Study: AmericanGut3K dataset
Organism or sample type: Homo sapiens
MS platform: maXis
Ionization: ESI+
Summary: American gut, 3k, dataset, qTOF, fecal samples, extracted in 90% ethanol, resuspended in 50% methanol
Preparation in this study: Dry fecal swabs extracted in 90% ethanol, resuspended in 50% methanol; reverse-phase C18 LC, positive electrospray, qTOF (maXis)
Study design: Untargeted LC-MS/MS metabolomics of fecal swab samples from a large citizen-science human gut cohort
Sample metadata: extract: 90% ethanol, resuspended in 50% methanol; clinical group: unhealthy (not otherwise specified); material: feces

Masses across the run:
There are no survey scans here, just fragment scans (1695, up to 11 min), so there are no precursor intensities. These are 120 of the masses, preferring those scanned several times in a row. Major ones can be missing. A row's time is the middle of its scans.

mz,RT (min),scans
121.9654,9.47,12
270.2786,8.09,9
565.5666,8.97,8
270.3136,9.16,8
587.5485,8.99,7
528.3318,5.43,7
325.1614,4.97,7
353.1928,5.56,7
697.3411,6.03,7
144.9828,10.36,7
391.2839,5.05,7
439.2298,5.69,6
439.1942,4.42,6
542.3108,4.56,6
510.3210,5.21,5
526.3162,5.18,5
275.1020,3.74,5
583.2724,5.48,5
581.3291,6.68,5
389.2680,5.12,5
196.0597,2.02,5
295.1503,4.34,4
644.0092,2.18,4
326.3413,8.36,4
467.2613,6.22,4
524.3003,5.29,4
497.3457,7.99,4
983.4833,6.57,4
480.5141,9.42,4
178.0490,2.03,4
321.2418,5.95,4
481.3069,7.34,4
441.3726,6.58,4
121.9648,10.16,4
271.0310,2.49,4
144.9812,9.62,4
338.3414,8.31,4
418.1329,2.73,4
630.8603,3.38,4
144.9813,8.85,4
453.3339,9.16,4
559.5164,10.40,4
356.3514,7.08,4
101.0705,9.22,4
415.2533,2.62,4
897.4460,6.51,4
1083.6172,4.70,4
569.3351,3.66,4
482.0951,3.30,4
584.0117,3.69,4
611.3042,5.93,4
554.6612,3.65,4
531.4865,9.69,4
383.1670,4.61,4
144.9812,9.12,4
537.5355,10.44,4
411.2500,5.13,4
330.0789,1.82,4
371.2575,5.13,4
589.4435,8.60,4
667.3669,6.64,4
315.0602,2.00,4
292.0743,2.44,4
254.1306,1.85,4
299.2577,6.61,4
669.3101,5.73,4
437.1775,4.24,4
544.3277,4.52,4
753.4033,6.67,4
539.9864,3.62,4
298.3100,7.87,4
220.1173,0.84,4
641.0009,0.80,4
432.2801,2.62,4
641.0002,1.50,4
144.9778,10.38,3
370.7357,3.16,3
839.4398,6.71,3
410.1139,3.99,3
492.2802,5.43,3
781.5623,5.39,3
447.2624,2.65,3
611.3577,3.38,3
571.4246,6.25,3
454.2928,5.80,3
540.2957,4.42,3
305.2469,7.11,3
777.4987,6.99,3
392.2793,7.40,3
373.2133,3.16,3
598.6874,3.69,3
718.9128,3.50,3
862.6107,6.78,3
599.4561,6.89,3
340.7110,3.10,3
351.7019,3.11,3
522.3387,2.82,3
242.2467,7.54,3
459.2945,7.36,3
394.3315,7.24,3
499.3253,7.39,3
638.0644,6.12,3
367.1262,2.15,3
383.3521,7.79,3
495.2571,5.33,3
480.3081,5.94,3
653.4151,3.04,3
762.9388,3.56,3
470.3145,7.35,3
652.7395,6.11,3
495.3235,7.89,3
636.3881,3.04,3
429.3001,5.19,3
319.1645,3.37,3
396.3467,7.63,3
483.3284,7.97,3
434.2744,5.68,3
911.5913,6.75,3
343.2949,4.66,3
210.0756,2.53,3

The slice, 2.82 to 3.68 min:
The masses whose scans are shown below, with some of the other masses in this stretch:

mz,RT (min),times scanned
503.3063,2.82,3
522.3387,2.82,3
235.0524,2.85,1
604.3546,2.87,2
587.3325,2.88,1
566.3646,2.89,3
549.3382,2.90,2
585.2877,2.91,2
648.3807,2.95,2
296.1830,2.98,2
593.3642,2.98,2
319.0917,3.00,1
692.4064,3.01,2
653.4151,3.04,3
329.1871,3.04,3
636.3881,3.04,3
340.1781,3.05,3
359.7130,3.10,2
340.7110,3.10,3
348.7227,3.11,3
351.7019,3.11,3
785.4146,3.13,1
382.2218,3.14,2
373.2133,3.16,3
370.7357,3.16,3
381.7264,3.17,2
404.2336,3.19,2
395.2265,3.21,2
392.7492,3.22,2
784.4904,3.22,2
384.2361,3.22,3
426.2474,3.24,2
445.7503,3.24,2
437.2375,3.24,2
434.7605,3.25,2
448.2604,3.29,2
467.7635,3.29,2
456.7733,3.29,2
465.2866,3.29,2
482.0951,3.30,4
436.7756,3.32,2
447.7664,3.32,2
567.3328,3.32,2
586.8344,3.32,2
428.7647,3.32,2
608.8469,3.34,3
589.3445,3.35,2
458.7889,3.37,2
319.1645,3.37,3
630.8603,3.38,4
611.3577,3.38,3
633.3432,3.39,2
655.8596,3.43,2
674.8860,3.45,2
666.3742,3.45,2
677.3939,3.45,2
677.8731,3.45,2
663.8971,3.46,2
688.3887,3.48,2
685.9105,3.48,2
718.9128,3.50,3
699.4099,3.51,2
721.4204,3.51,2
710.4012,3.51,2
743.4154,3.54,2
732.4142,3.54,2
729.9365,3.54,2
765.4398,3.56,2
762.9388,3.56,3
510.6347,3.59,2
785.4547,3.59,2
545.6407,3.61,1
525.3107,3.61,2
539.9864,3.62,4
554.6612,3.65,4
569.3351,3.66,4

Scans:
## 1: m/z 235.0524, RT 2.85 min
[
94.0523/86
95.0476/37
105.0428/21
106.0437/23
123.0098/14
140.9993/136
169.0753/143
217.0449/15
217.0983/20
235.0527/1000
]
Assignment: Ion formula probably C11H11N2O2S+. This spectrum alone may not be enough to confirm it.
Structure candidates for C11H10N2O2S [M+H]+, most likely first:
  N-pyridin-2-ylbenzenesulfonamide, O=S(=O)(Nc1ccccn1)c1ccccc1, p=0.53
  1-(benzenesulfonyl)-3-methylidenepyrrol-2-imine, C=C1C=CN(S(=O)(=O)c2ccccc2)C1=N, p=0.03
  other, p=0.44

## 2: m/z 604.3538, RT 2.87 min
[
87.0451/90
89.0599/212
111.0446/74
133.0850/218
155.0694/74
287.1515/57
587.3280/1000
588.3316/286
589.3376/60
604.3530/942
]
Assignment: Ion C26H54NO14+, likely [M+NH4]+ of C26H50O14; structure open.

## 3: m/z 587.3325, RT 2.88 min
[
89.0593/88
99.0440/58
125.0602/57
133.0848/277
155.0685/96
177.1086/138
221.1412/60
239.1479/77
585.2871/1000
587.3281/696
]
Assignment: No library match. No formula scored well. Low-mass fragments fit 99.0440 C5H7O2+, 89.0593 C4H9O2+.

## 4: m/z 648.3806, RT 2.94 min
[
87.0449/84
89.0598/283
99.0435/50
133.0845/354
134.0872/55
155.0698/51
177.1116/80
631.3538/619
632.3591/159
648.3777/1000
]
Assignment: Ion C28H58NO15+, likely [M+NH4]+ of C28H54O15; structure open.
Structure candidates for C28H54O15 [M+NH4]+, most likely first:
  OCCOCCOCCOCCOCCOCCOC1COC2C(OCCOCCOCCOCCOCCO)COC12 (in silico), p=0.08
  O=C(O)CCCCC(=O)OCCOCCOCCOCCOCCOCCOCCOCCOCCOCCOCCO, p=0.05
  other, p=0.87

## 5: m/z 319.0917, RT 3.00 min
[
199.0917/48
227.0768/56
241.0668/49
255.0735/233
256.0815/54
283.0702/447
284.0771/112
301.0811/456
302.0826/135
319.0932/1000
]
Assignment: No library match. Tentative formulas, best first: C15H15N2O6+, score 0.89. The first would be C15H14N2O6 as [M+H]+. Mass differences fit H2O to 301.0811, 2 H2O to 283.0702.

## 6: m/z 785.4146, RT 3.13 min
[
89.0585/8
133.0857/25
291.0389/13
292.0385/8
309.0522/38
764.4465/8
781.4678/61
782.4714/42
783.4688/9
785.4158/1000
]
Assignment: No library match. No formula scored well. Low-mass fragments fit 133.0857 C6H13O3+, 89.0585 C4H9O2+. Possible markers: 133.0857 (polyethylene glycol unit).

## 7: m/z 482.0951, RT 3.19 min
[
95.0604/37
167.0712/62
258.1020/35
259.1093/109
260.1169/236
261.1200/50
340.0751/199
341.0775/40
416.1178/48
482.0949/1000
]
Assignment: [M+H]+ of C22H19N5O4S2, probably O=S(=O)(Nc1ccccn1)c1ccc(Nc2ccc(S(=O)(=O)Nc3ccccn3)cc2)cc1. Class: Benzene and substituted derivatives.
Structure candidates for C22H19N5O4S2 [M+H]+, most likely first:
  O=S(=O)(Nc1ccccn1)c1ccc(Nc2ccc(S(=O)(=O)Nc3ccccn3)cc2)cc1, p=0.73
  other, p=0.27

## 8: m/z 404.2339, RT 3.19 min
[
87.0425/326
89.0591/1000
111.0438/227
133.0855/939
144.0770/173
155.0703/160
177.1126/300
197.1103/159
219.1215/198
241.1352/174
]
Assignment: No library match. No formula scored well. Low-mass fragments fit 155.0703 C8H11O3+, 133.0855 C6H13O3+, 111.0438 C6H7O2+, 89.0591 C4H9O2+. Possible markers: 133.0855 (polyethylene glycol unit), 89.0591 (polyethylene glycol unit).

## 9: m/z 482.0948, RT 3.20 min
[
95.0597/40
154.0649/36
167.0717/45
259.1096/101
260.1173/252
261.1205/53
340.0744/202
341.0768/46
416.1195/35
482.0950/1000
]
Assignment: [M+H]+ of C22H19N5O4S2, probably O=S(=O)(Nc1ccccn1)c1ccc(Nc2ccc(S(=O)(=O)Nc3ccccn3)cc2)cc1. Class: Benzene and substituted derivatives.
Structure candidates for C22H19N5O4S2 [M+H]+, most likely first:
  O=S(=O)(Nc1ccccn1)c1ccc(Nc2ccc(S(=O)(=O)Nc3ccccn3)cc2)cc1, p=0.73
  other, p=0.27

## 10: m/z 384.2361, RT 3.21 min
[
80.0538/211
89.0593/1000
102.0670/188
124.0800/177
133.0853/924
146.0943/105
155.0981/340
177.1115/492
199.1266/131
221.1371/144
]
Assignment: Ion formula probably C20H34NO6+. This scan alone may not settle the call.

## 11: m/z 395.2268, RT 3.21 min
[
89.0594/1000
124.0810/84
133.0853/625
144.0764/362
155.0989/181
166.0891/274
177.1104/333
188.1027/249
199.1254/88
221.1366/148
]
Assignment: Ion formula probably C18H35O9+. Another ion of the same compound would help confirm this.

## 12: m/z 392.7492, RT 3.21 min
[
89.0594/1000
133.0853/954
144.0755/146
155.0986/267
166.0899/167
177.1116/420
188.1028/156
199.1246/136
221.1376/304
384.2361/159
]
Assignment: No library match. No formula scored well. Low-mass fragments fit 144.0755 C5H10N3O2+, 89.0594 C4H9O2+. Possible markers: 89.0594 (polyethylene glycol unit).

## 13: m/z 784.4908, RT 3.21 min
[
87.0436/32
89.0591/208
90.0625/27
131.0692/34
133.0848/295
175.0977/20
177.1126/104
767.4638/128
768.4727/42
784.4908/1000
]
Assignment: [M+NH4]+ of C34H70O18, probably HO-PEG17-OH, OCCOCCOCCOCCOCCOCCOCCOCCOCCOCCOCCOCCOCCOCCOCCOCCOCCO. Class: Organooxygen compounds.
Structure candidates for C34H70O18 [M+NH4]+, most likely first:
  HO-PEG17-OH, OCCOCCOCCOCCOCCOCCOCCOCCOCCOCCOCCOCCOCCOCCOCCOCCOCCO, p=0.79
  other, p=0.21

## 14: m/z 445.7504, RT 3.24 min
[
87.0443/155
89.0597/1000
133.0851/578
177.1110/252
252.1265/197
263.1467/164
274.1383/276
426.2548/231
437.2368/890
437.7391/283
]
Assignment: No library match. No formula scored well. Low-mass fragments fit 89.0597 C4H9O2+, 87.0443 C4H7O2+. Possible markers: 89.0597 (polyethylene glycol unit).

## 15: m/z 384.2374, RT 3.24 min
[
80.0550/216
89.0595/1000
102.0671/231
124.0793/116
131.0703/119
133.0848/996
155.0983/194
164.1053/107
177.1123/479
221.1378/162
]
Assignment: Ion formula probably C20H34NO6+. This scan alone may not settle the call.

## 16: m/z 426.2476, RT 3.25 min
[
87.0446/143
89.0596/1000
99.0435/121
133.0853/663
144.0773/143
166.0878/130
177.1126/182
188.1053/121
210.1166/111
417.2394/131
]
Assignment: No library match. No formula scored well. Low-mass fragments fit 133.0853 C6H13O3+, 89.0596 C4H9O2+. Possible markers: 133.0853 (polyethylene glycol unit), 89.0596 (polyethylene glycol unit).

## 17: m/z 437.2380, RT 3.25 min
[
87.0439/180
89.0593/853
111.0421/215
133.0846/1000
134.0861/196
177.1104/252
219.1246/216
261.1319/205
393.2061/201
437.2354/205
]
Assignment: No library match. No formula scored well. Low-mass fragments fit 89.0593 C4H9O2+, 87.0439 C4H7O2+. Possible markers: 89.0593 (polyethylene glycol unit).

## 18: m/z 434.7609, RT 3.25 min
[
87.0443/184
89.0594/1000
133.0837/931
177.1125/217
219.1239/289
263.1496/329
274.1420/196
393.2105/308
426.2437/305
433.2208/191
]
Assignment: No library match. No formula scored well. Low-mass fragments fit 89.0594 C4H9O2+, 87.0443 C4H7O2+. Possible markers: 89.0594 (polyethylene glycol unit).

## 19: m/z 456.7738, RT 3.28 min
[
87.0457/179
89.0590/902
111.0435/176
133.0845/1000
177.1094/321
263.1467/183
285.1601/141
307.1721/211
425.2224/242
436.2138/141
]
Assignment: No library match. No formula scored well. Low-mass fragments fit 89.0590 C4H9O2+. Possible markers: 89.0590 (polyethylene glycol unit).

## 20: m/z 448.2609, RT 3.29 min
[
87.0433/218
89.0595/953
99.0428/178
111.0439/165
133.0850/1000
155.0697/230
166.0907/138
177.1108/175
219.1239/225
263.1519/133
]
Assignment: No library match. No formula scored well. Low-mass fragments fit 155.0697 C8H11O3+, 111.0439 C6H7O2+, 89.0595 C4H9O2+, 87.0433 C4H7O2+. Possible markers: 89.0595 (polyethylene glycol unit).

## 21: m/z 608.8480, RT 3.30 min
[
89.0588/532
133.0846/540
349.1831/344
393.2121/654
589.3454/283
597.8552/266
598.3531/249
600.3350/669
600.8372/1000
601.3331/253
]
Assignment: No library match. No formula scored well. Low-mass fragments fit 89.0588 C4H9O2+. Possible markers: 89.0588 (polyethylene glycol unit).

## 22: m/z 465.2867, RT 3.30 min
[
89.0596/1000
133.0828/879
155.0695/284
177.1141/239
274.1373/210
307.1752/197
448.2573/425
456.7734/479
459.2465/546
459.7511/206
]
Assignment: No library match. No formula scored well. Low-mass fragments fit 89.0596 C4H9O2+. Possible markers: 89.0596 (polyethylene glycol unit).

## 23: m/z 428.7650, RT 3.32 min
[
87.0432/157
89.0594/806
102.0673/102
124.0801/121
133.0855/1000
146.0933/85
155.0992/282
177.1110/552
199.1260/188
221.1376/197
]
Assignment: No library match. No formula scored well. Low-mass fragments fit 133.0855 C6H13O3+, 89.0594 C4H9O2+, 87.0432 C4H7O2+. Possible markers: 133.0855 (polyethylene glycol unit), 89.0594 (polyethylene glycol unit).

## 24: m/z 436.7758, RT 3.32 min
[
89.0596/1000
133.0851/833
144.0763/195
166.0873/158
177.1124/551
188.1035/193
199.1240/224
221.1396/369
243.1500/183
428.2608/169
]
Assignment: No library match. No formula scored well. Low-mass fragments fit 89.0596 C4H9O2+. Possible markers: 89.0596 (polyethylene glycol unit).

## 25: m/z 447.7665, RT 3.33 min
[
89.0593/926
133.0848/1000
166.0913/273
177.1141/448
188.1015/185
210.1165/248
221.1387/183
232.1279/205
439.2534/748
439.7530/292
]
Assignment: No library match. No formula scored well. Low-mass fragments fit 89.0593 C4H9O2+. Possible markers: 89.0593 (polyethylene glycol unit).

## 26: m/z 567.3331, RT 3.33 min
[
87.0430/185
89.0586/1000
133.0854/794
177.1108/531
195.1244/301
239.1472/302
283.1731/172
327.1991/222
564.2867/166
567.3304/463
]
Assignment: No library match. No formula scored well. Low-mass fragments fit 133.0854 C6H13O3+, 89.0586 C4H9O2+, 87.0430 C4H7O2+. Possible markers: 133.0854 (polyethylene glycol unit), 89.0586 (polyethylene glycol unit).

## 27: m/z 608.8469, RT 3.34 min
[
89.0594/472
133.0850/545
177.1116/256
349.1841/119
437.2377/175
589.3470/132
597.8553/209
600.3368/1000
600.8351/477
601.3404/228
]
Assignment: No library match. No formula scored well. Low-mass fragments fit 89.0594 C4H9O2+. Possible markers: 89.0594 (polyethylene glycol unit).

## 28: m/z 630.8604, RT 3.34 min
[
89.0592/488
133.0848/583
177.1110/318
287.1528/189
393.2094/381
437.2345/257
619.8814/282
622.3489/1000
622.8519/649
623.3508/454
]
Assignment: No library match. No formula scored well. Low-mass fragments fit 89.0592 C4H9O2+. Possible markers: 89.0592 (polyethylene glycol unit).

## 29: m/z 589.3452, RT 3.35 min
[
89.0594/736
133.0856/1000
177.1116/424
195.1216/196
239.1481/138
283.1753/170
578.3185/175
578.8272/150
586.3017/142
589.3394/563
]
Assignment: Ion formula C26H53O14+; adduct and structure open. This scan alone may not settle the call.
Structure candidates for C26H52O14 [M+H]+, most likely first:
  COC(=O)CCOCCOCCOCCOCCOCCOCCOCCOCCOCCOCCOCCO, p=0.07
  CC(=O)OCCOCCOCCOCCOCCOCCOCCOCCOCCOCCOCCOCCO (in silico), p=0.04
  other, p=0.89

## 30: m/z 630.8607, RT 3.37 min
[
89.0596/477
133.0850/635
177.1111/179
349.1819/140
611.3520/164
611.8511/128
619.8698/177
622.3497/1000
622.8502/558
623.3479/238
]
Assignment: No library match. No formula scored well. Low-mass fragments fit 89.0596 C4H9O2+. Possible markers: 89.0596 (polyethylene glycol unit).

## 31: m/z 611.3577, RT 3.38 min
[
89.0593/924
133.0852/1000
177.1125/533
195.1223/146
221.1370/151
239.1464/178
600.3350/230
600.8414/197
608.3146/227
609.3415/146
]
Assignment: Ion formula probably C34H52NaO8+. This scan alone may not settle the call.

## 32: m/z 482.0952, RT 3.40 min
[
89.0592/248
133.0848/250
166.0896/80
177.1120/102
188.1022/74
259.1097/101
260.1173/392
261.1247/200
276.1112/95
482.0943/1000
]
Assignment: Tentatively O=S(=O)(Nc1ccccn1)c1ccc(Nc2ccc(S(=O)(=O)Nc3ccccn3)cc2)cc1 (C22H19N5O4S2, [M+H]+). This scan alone may not settle the call.
Structure candidates for C22H19N5O4S2 [M+H]+, most likely first:
  O=S(=O)(Nc1ccccn1)c1ccc(Nc2ccc(S(=O)(=O)Nc3ccccn3)cc2)cc1, p=0.63
  other, p=0.37

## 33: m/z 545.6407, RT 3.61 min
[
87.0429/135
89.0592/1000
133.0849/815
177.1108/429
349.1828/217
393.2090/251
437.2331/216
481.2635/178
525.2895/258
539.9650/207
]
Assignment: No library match. No formula scored well. Low-mass fragments fit 89.0592 C4H9O2+, 87.0429 C4H7O2+. Possible markers: 89.0592 (polyethylene glycol unit).

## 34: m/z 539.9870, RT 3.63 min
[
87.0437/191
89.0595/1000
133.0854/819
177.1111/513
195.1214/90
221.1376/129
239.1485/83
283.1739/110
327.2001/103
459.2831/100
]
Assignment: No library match. No formula scored well. Low-mass fragments fit 133.0854 C6H13O3+, 89.0595 C4H9O2+, 87.0437 C4H7O2+. Possible markers: 133.0854 (polyethylene glycol unit), 89.0595 (polyethylene glycol unit).

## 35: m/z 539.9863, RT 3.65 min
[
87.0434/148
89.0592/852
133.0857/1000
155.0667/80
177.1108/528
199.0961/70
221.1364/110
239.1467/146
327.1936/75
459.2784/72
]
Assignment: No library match. No formula scored well. Low-mass fragments fit 133.0857 C6H13O3+, 89.0592 C4H9O2+, 87.0434 C4H7O2+. Possible markers: 133.0857 (polyethylene glycol unit), 89.0592 (polyethylene glycol unit).

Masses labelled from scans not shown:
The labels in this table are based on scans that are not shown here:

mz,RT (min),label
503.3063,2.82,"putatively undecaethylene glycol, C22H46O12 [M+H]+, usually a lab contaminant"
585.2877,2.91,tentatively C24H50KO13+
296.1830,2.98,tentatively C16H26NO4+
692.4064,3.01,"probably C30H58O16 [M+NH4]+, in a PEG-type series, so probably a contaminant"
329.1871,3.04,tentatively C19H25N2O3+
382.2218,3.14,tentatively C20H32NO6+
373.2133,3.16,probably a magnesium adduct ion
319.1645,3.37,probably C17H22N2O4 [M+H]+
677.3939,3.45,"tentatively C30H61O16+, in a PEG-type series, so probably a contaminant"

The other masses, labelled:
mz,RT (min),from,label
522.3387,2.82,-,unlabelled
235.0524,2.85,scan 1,tentatively C11H11N2O2S+
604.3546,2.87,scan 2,"probably C26H50O14 [M+NH4]+, in a PEG-type series, so probably a contaminant"
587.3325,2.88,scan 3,unlabelled
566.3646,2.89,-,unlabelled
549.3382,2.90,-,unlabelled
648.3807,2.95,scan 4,"probably C28H54O15 [M+NH4]+, in a PEG-type series, so probably a contaminant"
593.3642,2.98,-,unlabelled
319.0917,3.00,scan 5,unlabelled
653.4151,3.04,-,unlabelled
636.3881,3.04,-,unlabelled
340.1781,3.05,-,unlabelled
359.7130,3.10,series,"likely a PEG-type polymer or detergent, in a series 44.026 Da apart in neutral mass"
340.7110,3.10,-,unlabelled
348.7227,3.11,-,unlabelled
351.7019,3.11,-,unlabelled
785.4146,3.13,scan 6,unlabelled
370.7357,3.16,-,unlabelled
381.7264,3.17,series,"likely a PEG-type polymer or detergent, in a series 44.026 Da apart in neutral mass"
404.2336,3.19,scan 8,unlabelled
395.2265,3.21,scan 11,tentatively C18H35O9+
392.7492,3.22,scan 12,unlabelled
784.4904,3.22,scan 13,"likely HO-PEG17-OH, C34H70O18 [M+NH4]+, usually a lab contaminant"
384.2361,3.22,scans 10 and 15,tentatively C20H34NO6+
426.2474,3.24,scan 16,unlabelled
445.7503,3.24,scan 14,unlabelled
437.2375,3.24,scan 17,unlabelled
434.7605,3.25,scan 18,unlabelled
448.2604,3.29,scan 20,unlabelled
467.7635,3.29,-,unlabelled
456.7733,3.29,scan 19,unlabelled
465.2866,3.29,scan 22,unlabelled
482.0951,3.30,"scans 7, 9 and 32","likely O=S(=O)(Nc1ccccn1)c1ccc(Nc2ccc(S(=O)(=O)Nc3ccccn3)cc2)cc1, C22H19N5O4S2 [M+H]+, often an added standard"
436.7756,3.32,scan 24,unlabelled
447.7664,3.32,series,"likely a PEG-type polymer or detergent, in a series 44.026 Da apart in neutral mass"
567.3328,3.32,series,"likely a PEG-type polymer or detergent, in a series 44.026 Da apart in neutral mass"
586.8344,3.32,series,"likely a PEG-type polymer or detergent, in a series 44.026 Da apart in neutral mass"
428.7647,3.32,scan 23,unlabelled
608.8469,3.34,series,"likely a PEG-type polymer or detergent, in a series 44.026 Da apart in neutral mass"
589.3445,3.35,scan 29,"probably C26H53O14+, in a PEG-type series, so probably a contaminant"
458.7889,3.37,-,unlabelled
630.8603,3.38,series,"likely a PEG-type polymer or detergent, in a series 44.026 Da apart in neutral mass"
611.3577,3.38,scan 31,"tentatively C34H52NaO8+, in a PEG-type series, so probably a contaminant"
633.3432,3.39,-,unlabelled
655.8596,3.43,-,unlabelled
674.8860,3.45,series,"likely a PEG-type polymer or detergent, in a series 44.026 Da apart in neutral mass"
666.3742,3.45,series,"likely a PEG-type polymer or detergent, in a series 44.026 Da apart in neutral mass"
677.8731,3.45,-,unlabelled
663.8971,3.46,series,"likely a PEG-type polymer or detergent, in a series 44.026 Da apart in neutral mass"
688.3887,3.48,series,"likely a PEG-type polymer or detergent, in a series 44.026 Da apart in neutral mass"
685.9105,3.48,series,"likely a PEG-type polymer or detergent, in a series 44.026 Da apart in neutral mass"
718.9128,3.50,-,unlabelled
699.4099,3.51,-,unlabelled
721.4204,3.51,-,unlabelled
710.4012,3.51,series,"likely a PEG-type polymer or detergent, in a series 44.026 Da apart in neutral mass"
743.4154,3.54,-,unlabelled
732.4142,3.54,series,"likely a PEG-type polymer or detergent, in a series 44.026 Da apart in neutral mass"
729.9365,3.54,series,"likely a PEG-type polymer or detergent, in a series 44.026 Da apart in neutral mass"
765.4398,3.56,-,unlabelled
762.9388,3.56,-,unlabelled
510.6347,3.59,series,"likely a PEG-type polymer or detergent, in a series 44.026 Da apart in neutral mass"
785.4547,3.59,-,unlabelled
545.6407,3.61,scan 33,unlabelled
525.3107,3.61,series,"likely a PEG-type polymer or detergent, in a series 44.026 Da apart in neutral mass"
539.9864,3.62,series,"likely a PEG-type polymer or detergent, in a series 44.026 Da apart in neutral mass"
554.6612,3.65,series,"likely a PEG-type polymer or detergent, in a series 44.026 Da apart in neutral mass"
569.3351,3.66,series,"likely a PEG-type polymer or detergent, in a series 44.026 Da apart in neutral mass"